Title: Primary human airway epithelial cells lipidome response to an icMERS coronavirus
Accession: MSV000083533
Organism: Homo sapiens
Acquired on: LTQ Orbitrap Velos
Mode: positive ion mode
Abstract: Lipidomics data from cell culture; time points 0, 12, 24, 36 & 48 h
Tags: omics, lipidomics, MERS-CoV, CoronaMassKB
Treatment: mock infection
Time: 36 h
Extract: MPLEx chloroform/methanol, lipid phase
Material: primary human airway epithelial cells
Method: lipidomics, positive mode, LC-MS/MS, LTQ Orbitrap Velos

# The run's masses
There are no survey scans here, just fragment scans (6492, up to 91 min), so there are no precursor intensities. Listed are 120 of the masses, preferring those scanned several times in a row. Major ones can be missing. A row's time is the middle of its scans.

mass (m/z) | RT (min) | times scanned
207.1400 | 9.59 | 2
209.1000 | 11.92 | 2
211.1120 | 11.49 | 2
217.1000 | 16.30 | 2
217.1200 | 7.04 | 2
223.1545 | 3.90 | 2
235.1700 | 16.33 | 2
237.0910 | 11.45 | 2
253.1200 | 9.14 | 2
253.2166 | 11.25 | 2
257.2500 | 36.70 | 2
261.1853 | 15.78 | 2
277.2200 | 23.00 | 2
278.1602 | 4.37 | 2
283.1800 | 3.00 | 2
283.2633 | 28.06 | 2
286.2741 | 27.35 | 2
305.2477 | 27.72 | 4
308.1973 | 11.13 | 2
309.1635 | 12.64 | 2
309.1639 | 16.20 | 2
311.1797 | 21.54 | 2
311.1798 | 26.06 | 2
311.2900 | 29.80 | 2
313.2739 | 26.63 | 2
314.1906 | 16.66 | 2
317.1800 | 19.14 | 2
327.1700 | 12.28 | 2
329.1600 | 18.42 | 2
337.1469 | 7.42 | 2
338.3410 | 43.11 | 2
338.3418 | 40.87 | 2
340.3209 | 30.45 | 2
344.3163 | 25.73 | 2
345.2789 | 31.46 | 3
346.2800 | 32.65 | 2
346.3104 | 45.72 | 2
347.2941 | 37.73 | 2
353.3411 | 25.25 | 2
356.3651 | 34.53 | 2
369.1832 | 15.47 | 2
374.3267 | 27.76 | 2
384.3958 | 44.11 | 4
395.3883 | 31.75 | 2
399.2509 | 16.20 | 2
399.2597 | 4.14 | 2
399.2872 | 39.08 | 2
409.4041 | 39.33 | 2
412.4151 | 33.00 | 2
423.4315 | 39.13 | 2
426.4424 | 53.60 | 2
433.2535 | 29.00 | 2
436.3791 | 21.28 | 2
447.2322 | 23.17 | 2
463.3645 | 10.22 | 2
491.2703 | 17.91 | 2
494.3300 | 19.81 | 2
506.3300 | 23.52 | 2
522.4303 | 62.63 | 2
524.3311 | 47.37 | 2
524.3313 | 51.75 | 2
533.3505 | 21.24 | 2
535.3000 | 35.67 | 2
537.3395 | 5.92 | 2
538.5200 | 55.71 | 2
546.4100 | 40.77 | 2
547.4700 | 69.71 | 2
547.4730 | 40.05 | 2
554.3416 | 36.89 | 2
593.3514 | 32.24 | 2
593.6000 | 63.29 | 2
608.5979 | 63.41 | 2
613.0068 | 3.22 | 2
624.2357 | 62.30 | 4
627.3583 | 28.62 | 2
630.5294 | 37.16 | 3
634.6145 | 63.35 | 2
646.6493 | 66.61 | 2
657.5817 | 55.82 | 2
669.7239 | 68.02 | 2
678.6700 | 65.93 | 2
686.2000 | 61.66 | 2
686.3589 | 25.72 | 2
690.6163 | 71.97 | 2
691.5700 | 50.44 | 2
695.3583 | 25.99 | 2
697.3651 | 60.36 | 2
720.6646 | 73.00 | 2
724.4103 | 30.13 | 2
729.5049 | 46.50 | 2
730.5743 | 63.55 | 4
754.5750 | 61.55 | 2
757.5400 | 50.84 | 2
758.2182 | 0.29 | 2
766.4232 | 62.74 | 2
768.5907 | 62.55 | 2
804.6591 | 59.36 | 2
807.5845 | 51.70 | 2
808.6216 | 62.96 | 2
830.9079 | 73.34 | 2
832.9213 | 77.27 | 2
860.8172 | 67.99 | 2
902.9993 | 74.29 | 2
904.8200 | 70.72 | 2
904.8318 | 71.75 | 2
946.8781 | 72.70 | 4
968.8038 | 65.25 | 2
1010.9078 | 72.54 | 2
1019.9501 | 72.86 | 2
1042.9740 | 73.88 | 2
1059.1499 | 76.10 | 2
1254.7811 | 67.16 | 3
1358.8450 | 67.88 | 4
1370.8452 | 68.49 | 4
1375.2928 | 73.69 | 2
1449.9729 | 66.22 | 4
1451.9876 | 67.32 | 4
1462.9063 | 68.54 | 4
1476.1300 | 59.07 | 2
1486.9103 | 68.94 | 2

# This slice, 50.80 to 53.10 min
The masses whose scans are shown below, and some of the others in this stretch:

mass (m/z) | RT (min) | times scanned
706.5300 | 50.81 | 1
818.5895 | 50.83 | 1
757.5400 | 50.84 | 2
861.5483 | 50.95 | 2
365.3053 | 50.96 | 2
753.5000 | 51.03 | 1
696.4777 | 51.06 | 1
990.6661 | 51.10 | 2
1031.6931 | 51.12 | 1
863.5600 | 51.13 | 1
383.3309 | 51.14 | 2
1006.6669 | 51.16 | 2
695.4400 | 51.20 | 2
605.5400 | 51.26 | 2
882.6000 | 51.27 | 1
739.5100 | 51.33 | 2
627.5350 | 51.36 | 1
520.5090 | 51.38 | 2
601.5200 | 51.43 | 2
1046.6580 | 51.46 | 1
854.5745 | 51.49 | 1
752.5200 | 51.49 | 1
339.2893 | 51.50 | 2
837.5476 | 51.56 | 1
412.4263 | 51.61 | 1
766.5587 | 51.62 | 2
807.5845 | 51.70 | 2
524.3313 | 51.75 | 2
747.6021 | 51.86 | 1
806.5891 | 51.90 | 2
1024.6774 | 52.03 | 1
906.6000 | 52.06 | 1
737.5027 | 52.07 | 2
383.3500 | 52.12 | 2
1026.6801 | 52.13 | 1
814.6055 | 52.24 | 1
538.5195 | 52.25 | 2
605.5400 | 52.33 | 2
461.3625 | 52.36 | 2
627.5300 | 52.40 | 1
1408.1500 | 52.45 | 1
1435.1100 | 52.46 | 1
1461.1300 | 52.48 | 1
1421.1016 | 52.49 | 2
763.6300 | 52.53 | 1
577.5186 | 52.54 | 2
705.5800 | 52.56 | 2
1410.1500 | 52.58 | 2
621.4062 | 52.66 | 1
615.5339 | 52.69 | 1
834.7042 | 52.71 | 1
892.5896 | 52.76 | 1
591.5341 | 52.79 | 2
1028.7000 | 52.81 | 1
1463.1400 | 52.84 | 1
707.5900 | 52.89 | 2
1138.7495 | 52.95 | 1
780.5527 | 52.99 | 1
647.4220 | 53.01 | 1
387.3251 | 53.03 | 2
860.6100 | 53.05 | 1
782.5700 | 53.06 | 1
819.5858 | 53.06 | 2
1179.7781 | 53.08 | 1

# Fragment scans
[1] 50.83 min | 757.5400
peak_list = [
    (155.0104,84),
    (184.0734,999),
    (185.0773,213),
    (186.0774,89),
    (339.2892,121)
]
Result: Ranked ion formulas (unconfirmed): C41H79N2O6P2+ 0.18.

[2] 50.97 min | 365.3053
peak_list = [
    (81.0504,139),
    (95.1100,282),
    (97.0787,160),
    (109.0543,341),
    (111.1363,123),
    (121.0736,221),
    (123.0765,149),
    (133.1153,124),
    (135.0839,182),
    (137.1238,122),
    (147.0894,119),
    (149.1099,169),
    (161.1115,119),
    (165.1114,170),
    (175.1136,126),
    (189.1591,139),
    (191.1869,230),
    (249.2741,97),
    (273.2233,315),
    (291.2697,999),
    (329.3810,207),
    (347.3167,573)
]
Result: Tentative composition C23H41O3+.

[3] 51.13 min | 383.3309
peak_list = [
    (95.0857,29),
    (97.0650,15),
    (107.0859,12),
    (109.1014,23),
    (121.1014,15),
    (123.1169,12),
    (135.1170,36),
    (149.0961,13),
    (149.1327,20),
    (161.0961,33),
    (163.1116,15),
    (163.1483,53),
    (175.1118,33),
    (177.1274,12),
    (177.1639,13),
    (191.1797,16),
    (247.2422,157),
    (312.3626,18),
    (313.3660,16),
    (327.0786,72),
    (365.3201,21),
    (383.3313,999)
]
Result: Tentatively CC(C)CCCC(C)C1CCC2C3=CC=C4CC(=O)CCC4(C)C3CCC21C (C27H42O, [M+H]+). (p = 0.63). Class: Steroids and steroid derivatives.
Chance of each structure for C27H42O [M+H]+:
- CC(C)CCCC(C)C1CCC2C3=CC=C4CC(=O)CCC4(C)C3CCC21C: 63%
- 3,5-cholestadien-7-one, CC(C)CCCC(C)C1CCC2C3C(=O)C=C4C=CCCC4(C)C3CCC12C: 10%
- other: 27%
Annotated peaks:
- 383.3313: precursor
- 365.3201: C27H41+
- 247.2422: C18H31+
- 191.1797: C14H23+
- 177.1639: C13H21+
- 177.1274: C12H17O+
- 175.1118: C12H15O+
- 163.1483: C12H19+
- 163.1116: C11H15O+
- 161.0961: C11H13O+
- 149.1327: C11H17+
- 149.0961: C10H13O+
- 135.1170: C10H15+
- 123.1169: C9H15+
- 121.1014: C9H13+
- 109.1014: C8H13+
- 107.0859: C8H11+
- 97.0650: C6H9O+
- 95.0857: C7H11+

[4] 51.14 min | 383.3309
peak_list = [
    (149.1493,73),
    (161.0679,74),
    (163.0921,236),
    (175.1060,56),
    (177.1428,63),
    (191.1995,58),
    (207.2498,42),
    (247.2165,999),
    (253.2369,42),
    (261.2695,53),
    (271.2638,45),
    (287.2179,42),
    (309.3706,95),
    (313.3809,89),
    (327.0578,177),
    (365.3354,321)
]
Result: The ion is C27H43O+. This scan alone may not settle the call.

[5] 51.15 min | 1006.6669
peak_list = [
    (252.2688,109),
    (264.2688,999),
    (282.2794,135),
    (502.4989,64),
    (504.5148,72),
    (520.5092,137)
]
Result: Likely formula C52H97NO18 ([M+H-H2O]+, ion C52H96NO17+). (p = 0.98). Class: Sphingolipids.
Chance of each structure for C52H97NO18 [M+H-H2O]+:
- CCCCCCCCCCCCCC=CC(O)C(COC1OC(CO)C(OC2OC(CO)C(OC3OC(CO)C(O)C(O)C3O)C(O)C2O)C(O)C1O)NC(=O)CCCCCCCCCCCCCCC: 24%
- iGb3Cer d18:1/16:0, CCCCCCCCCCCCCC=CC(O)C(COC1OC(CO)C(OC2OC(CO)C(O)C(OC3OC(CO)C(O)C(O)C3O)C2O)C(O)C1O)NC(=O)CCCCCCCCCCCCCCC: 6%
- CCCCCCCCCCCCCC=CC(O)C(COC1OC(COC2OC(COC3OC(CO)C(O)C(O)C3O)C(O)C(O)C2O)C(O)C(O)C1O)NC(=O)CCCCCCCCCCCCCCC: 4%
- other: 66%
Annotated peaks:
- 504.5148: C34H66NO+
- 502.4989: C34H64NO+
- 282.2794: C18H36NO+
- 264.2688: C18H34N+
- 252.2688: C17H34N+

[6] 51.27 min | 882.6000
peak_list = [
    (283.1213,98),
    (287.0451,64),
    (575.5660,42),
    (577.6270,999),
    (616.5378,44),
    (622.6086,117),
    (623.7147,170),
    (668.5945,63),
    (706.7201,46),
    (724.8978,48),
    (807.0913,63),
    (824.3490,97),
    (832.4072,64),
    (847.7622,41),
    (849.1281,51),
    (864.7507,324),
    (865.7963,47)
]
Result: Tentative composition C52H85NO8P+.

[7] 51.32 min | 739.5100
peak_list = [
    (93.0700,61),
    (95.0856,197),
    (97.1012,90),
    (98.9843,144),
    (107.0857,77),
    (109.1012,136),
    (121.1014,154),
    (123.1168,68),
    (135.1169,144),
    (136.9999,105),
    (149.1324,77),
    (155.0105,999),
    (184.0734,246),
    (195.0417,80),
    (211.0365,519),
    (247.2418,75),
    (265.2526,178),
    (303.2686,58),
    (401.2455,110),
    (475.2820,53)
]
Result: Low-mass fragments fit 149.1324 C11H17+, 135.1169 C10H15+, 123.1168 C9H15+, 121.1014 C9H13+, 109.1012 C8H13+, 107.0857 C8H11+, 97.1012 C7H13+, 95.0856 C7H11+, 93.0700 C7H9+.

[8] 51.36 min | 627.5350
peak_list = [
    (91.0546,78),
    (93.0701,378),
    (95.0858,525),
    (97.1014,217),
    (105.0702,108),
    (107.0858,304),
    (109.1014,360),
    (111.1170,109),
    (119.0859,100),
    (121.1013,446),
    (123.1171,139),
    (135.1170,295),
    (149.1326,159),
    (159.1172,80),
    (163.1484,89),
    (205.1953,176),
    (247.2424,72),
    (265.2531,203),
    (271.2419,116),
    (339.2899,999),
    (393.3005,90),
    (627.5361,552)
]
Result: Likely formula C41H72O5 ([M+H-H2O]+, ion C41H71O4+). (p = 0.95). Class: Glycerolipids.
Annotated peaks:
- 627.5361: precursor
- 393.3005: C24H41O4+
- 339.2899: C21H39O3+
- 271.2419: C20H31+
- 265.2531: C18H33O+
- 247.2424: C18H31+
- 205.1953: C15H25+
- 163.1484: C12H19+
- 159.1172: C12H15+
- 149.1326: C11H17+
- 135.1170: C10H15+
- 123.1171: C9H15+
- 121.1013: C9H13+
- 119.0859: C9H11+
- 111.1170: C8H15+
- 109.1014: C8H13+
- 107.0858: C8H11+
- 105.0702: C8H9+
- 97.1014: C7H13+
- 95.0858: C7H11+
- 93.0701: C7H9+
- 91.0546: C7H7+

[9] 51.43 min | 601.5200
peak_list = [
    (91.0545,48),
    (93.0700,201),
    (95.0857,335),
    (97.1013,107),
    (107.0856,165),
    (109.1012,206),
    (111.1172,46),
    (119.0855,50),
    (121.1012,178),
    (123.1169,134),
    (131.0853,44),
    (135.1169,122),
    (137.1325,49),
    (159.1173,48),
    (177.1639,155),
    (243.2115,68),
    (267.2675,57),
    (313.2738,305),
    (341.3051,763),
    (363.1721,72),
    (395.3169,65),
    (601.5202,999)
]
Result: Tentative composition C39H69O4+.
Annotated peaks:
- 601.5202: precursor
- 395.3169: C24H43O4+
- 341.3051: C21H41O3+
- 313.2738: C19H37O3+
- 267.2675: C18H35O+
- 243.2115: C18H27+
- 177.1639: C13H21+
- 159.1173: C12H15+
- 137.1325: C10H17+
- 135.1169: C10H15+
- 131.0853: C10H11+
- 123.1169: C9H15+
- 121.1012: C9H13+
- 119.0855: C9H11+
- 111.1172: C8H15+
- 109.1012: C8H13+
- 107.0856: C8H11+
- 97.1013: C7H13+
- 95.0857: C7H11+
- 93.0700: C7H9+
- 91.0545: C7H7+

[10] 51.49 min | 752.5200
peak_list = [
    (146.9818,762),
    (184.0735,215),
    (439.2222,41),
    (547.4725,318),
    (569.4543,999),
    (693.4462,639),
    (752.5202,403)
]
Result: Likely formula C40H76NO8P ([M+Na]+, ion C40H76NNaO8P+). (p = 0.98). Class: Glycerophospholipids.
Annotated peaks:
- 752.5202: precursor
- 693.4462: C37H67NaO8P+
- 439.2222: C21H37NaO6P+
- 146.9818: C2H5NaO4P+

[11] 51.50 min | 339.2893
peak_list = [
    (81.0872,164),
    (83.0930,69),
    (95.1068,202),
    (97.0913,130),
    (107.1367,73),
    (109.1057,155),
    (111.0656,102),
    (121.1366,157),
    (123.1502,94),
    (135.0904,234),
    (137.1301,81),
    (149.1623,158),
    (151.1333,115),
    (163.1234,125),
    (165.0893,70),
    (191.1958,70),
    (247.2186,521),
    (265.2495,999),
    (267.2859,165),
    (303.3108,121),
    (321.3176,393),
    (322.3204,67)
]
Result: Tentative composition C21H39O3+. Some main peaks are unassigned, so the spectrum may be mixed.

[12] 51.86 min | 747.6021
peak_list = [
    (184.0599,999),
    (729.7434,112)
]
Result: Ranked ion formulas (unconfirmed): C41H84N2O7P+ 0.14.

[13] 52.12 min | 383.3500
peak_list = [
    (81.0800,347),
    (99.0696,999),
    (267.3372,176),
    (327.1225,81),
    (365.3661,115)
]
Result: The ion is C24H47O3+. This scan alone may not settle the call. Some main peaks are unassigned, so the spectrum may be mixed.

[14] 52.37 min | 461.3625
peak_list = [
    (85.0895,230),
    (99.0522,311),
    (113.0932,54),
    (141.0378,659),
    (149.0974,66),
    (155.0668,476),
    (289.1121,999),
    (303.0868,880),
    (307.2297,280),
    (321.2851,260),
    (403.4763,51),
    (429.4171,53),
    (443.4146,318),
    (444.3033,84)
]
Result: The ion is C29H49O4+. This scan alone may not settle the call. Some main peaks are unassigned, so the spectrum may be mixed.

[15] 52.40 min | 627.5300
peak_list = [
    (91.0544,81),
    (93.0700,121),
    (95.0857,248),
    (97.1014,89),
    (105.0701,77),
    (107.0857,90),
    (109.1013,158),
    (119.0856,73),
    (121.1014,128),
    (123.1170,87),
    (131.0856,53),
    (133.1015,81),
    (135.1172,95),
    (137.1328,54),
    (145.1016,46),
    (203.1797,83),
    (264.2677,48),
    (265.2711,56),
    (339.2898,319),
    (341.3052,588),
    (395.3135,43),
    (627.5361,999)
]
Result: Tentative composition C41H71O4+.
Annotated peaks:
- 627.5361: precursor
- 341.3052: C21H41O3+
- 339.2898: C21H39O3+
- 203.1797: C15H23+
- 145.1016: C11H13+
- 137.1328: C10H17+
- 135.1172: C10H15+
- 133.1015: C10H13+
- 131.0856: C10H11+
- 123.1170: C9H15+
- 121.1014: C9H13+
- 119.0856: C9H11+
- 109.1013: C8H13+
- 107.0857: C8H11+
- 105.0701: C8H9+
- 97.1014: C7H13+
- 95.0857: C7H11+
- 93.0700: C7H9+
- 91.0544: C7H7+

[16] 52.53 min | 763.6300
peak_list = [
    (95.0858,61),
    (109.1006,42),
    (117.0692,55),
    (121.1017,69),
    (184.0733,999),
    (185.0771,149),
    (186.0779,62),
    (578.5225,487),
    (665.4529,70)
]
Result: Tentative composition C42H88N2O7P+. (p = 0.68).
Annotated peaks:
- 184.0733: C5H15NO4P+
- 121.1017: C9H13+
- 117.0692: C9H9+
- 109.1006: C8H13+
- 95.0858: C7H11+

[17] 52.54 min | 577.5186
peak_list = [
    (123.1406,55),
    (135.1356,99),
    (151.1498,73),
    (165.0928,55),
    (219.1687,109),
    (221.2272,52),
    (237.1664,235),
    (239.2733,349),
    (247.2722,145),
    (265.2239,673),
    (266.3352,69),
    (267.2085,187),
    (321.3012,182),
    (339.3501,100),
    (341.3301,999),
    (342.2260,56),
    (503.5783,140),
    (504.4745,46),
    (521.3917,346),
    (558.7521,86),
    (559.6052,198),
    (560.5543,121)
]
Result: The ion is C37H69O4+. This scan alone may not settle the call.

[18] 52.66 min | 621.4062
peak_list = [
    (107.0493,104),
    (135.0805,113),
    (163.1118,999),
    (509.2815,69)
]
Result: Low-mass fragments fit 107.0493 C7H7O+. Ranked ion formulas (unconfirmed): C39H58O4P+ 0.33.

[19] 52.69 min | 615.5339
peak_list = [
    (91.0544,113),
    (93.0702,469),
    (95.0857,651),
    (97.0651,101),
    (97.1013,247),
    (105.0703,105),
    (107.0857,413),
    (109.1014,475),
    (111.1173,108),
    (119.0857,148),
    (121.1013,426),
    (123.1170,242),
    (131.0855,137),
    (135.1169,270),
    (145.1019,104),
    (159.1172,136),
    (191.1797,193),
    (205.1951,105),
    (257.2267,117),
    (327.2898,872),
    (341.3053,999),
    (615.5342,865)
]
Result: Tentative composition C40H71O4+. (p = 0.87). Class: Glycerolipids.
Annotated peaks:
- 615.5342: precursor
- 341.3053: C21H41O3+
- 327.2898: C20H39O3+
- 257.2267: C19H29+
- 205.1951: C15H25+
- 191.1797: C14H23+
- 159.1172: C12H15+
- 145.1019: C11H13+
- 135.1169: C10H15+
- 131.0855: C10H11+
- 123.1170: C9H15+
- 121.1013: C9H13+
- 119.0857: C9H11+
- 111.1173: C8H15+
- 109.1014: C8H13+
- 107.0857: C8H11+
- 105.0703: C8H9+
- 97.1013: C7H13+
- 97.0651: C6H9O+
- 95.0857: C7H11+
- 93.0702: C7H9+
- 91.0544: C7H7+

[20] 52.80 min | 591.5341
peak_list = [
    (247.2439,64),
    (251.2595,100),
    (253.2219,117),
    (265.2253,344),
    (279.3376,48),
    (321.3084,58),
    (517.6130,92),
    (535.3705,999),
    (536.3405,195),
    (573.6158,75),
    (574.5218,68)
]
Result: The ion is C38H71O4+. This scan alone may not settle the call.

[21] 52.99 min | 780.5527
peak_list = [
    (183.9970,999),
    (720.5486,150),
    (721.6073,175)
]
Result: Tentative composition C44H79NO8P+. Some main peaks are unassigned, so the spectrum may be mixed.

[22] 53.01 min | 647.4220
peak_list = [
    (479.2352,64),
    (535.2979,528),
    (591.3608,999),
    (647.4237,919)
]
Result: Precursor loses C4H8 to 591.3608. Ranked ion formulas (unconfirmed): C30H63O14+ 0.84. Top candidate: [M+H]+ of C30H62O14. Under C30H63O14+: fragment formulas: 591.3608 C26H55O14+, 535.2979 C22H47O14+, 479.2352 C18H39O14+.

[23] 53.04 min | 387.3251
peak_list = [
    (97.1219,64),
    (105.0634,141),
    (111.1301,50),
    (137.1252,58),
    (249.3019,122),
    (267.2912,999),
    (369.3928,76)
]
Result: The ion is C26H43O2+. This scan alone may not settle the call. Some main peaks are unassigned, so the spectrum may be mixed.

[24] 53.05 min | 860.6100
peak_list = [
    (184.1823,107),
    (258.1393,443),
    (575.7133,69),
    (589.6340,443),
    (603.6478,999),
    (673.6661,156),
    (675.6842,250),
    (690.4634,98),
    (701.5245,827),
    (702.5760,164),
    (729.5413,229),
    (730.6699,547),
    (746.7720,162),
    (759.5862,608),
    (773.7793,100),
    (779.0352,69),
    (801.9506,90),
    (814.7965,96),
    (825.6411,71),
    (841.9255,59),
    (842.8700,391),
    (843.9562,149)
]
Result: Tentative composition C45H87N3O10P+. This ion alone may not settle the call.

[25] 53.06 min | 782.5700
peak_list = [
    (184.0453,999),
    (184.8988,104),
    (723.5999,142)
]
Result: Tentative composition C44H81NO8P+.

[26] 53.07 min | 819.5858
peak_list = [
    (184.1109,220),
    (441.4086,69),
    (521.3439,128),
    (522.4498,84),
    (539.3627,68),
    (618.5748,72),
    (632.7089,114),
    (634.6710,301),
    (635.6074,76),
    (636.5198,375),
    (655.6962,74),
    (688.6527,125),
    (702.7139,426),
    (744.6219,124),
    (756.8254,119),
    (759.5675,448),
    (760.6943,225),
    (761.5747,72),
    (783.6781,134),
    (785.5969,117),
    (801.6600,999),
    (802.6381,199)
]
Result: Tentative composition C43H84N2O10P+. This scan alone may not settle the call. Some main peaks are unassigned, so the spectrum may be mixed.

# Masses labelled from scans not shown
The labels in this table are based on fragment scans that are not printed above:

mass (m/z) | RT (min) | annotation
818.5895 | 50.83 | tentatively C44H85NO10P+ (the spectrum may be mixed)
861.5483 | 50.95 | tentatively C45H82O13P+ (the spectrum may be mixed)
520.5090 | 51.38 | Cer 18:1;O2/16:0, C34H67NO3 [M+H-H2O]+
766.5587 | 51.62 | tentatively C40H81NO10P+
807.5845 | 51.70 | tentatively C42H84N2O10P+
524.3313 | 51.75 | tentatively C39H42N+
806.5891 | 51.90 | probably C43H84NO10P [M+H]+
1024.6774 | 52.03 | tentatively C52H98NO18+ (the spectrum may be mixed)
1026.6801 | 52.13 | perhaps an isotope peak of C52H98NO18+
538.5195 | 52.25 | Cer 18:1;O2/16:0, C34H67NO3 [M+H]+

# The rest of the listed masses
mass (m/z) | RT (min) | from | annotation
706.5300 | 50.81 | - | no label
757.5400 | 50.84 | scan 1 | no label
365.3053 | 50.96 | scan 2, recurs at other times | tentatively C23H41O3+ (perhaps background, or a peak's tail)
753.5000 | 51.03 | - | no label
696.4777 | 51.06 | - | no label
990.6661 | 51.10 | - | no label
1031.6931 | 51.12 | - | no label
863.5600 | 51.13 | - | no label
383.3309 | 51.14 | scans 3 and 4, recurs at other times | tentatively CC(C)CCCC(C)C1CCC2C3=CC=C4CC(=O)CCC4(C)C3CCC21C, C27H42O [M+H]+ (perhaps background, or a peak's tail)
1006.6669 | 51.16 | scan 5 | probably C52H97NO18 [M+H-H2O]+
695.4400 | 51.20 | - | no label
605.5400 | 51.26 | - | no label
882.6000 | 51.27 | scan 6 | tentatively C52H85NO8P+
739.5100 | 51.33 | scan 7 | no label
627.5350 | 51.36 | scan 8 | probably C41H72O5 [M+H-H2O]+
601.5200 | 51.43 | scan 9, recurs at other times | tentatively C39H69O4+ (perhaps background, or a peak's tail)
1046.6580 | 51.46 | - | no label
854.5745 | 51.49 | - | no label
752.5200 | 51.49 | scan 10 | probably C40H76NO8P [M+Na]+
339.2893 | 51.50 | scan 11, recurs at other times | tentatively C21H39O3+ (the spectrum may be mixed) (perhaps background, or a peak's tail)
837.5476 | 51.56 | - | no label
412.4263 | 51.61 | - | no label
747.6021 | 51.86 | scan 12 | no label
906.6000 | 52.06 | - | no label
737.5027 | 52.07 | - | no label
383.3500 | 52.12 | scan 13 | probably C24H47O3+ (the spectrum may be mixed)
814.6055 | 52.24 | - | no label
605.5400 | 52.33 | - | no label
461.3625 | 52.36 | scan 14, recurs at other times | probably C29H49O4+ (the spectrum may be mixed) (perhaps background, or a peak's tail)
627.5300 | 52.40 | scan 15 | tentatively C41H71O4+
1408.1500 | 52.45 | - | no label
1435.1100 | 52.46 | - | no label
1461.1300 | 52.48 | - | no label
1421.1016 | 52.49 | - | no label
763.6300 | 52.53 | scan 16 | tentatively C42H88N2O7P+
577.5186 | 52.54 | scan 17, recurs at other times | probably C37H69O4+ (perhaps background, or a peak's tail)
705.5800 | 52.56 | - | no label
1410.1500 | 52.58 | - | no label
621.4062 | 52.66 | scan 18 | no label
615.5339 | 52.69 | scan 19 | tentatively C40H71O4+
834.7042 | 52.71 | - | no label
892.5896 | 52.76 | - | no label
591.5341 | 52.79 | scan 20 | probably C38H71O4+
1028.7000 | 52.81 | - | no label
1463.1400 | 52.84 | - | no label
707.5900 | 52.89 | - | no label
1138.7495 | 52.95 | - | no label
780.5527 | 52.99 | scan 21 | tentatively C44H79NO8P+ (the spectrum may be mixed)
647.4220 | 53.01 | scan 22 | no label
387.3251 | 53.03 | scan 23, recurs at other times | probably C26H43O2+ (the spectrum may be mixed) (perhaps background, or a peak's tail)
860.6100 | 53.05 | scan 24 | tentatively C45H87N3O10P+
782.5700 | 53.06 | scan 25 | tentatively C44H81NO8P+
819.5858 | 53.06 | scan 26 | tentatively C43H84N2O10P+ (the spectrum may be mixed)
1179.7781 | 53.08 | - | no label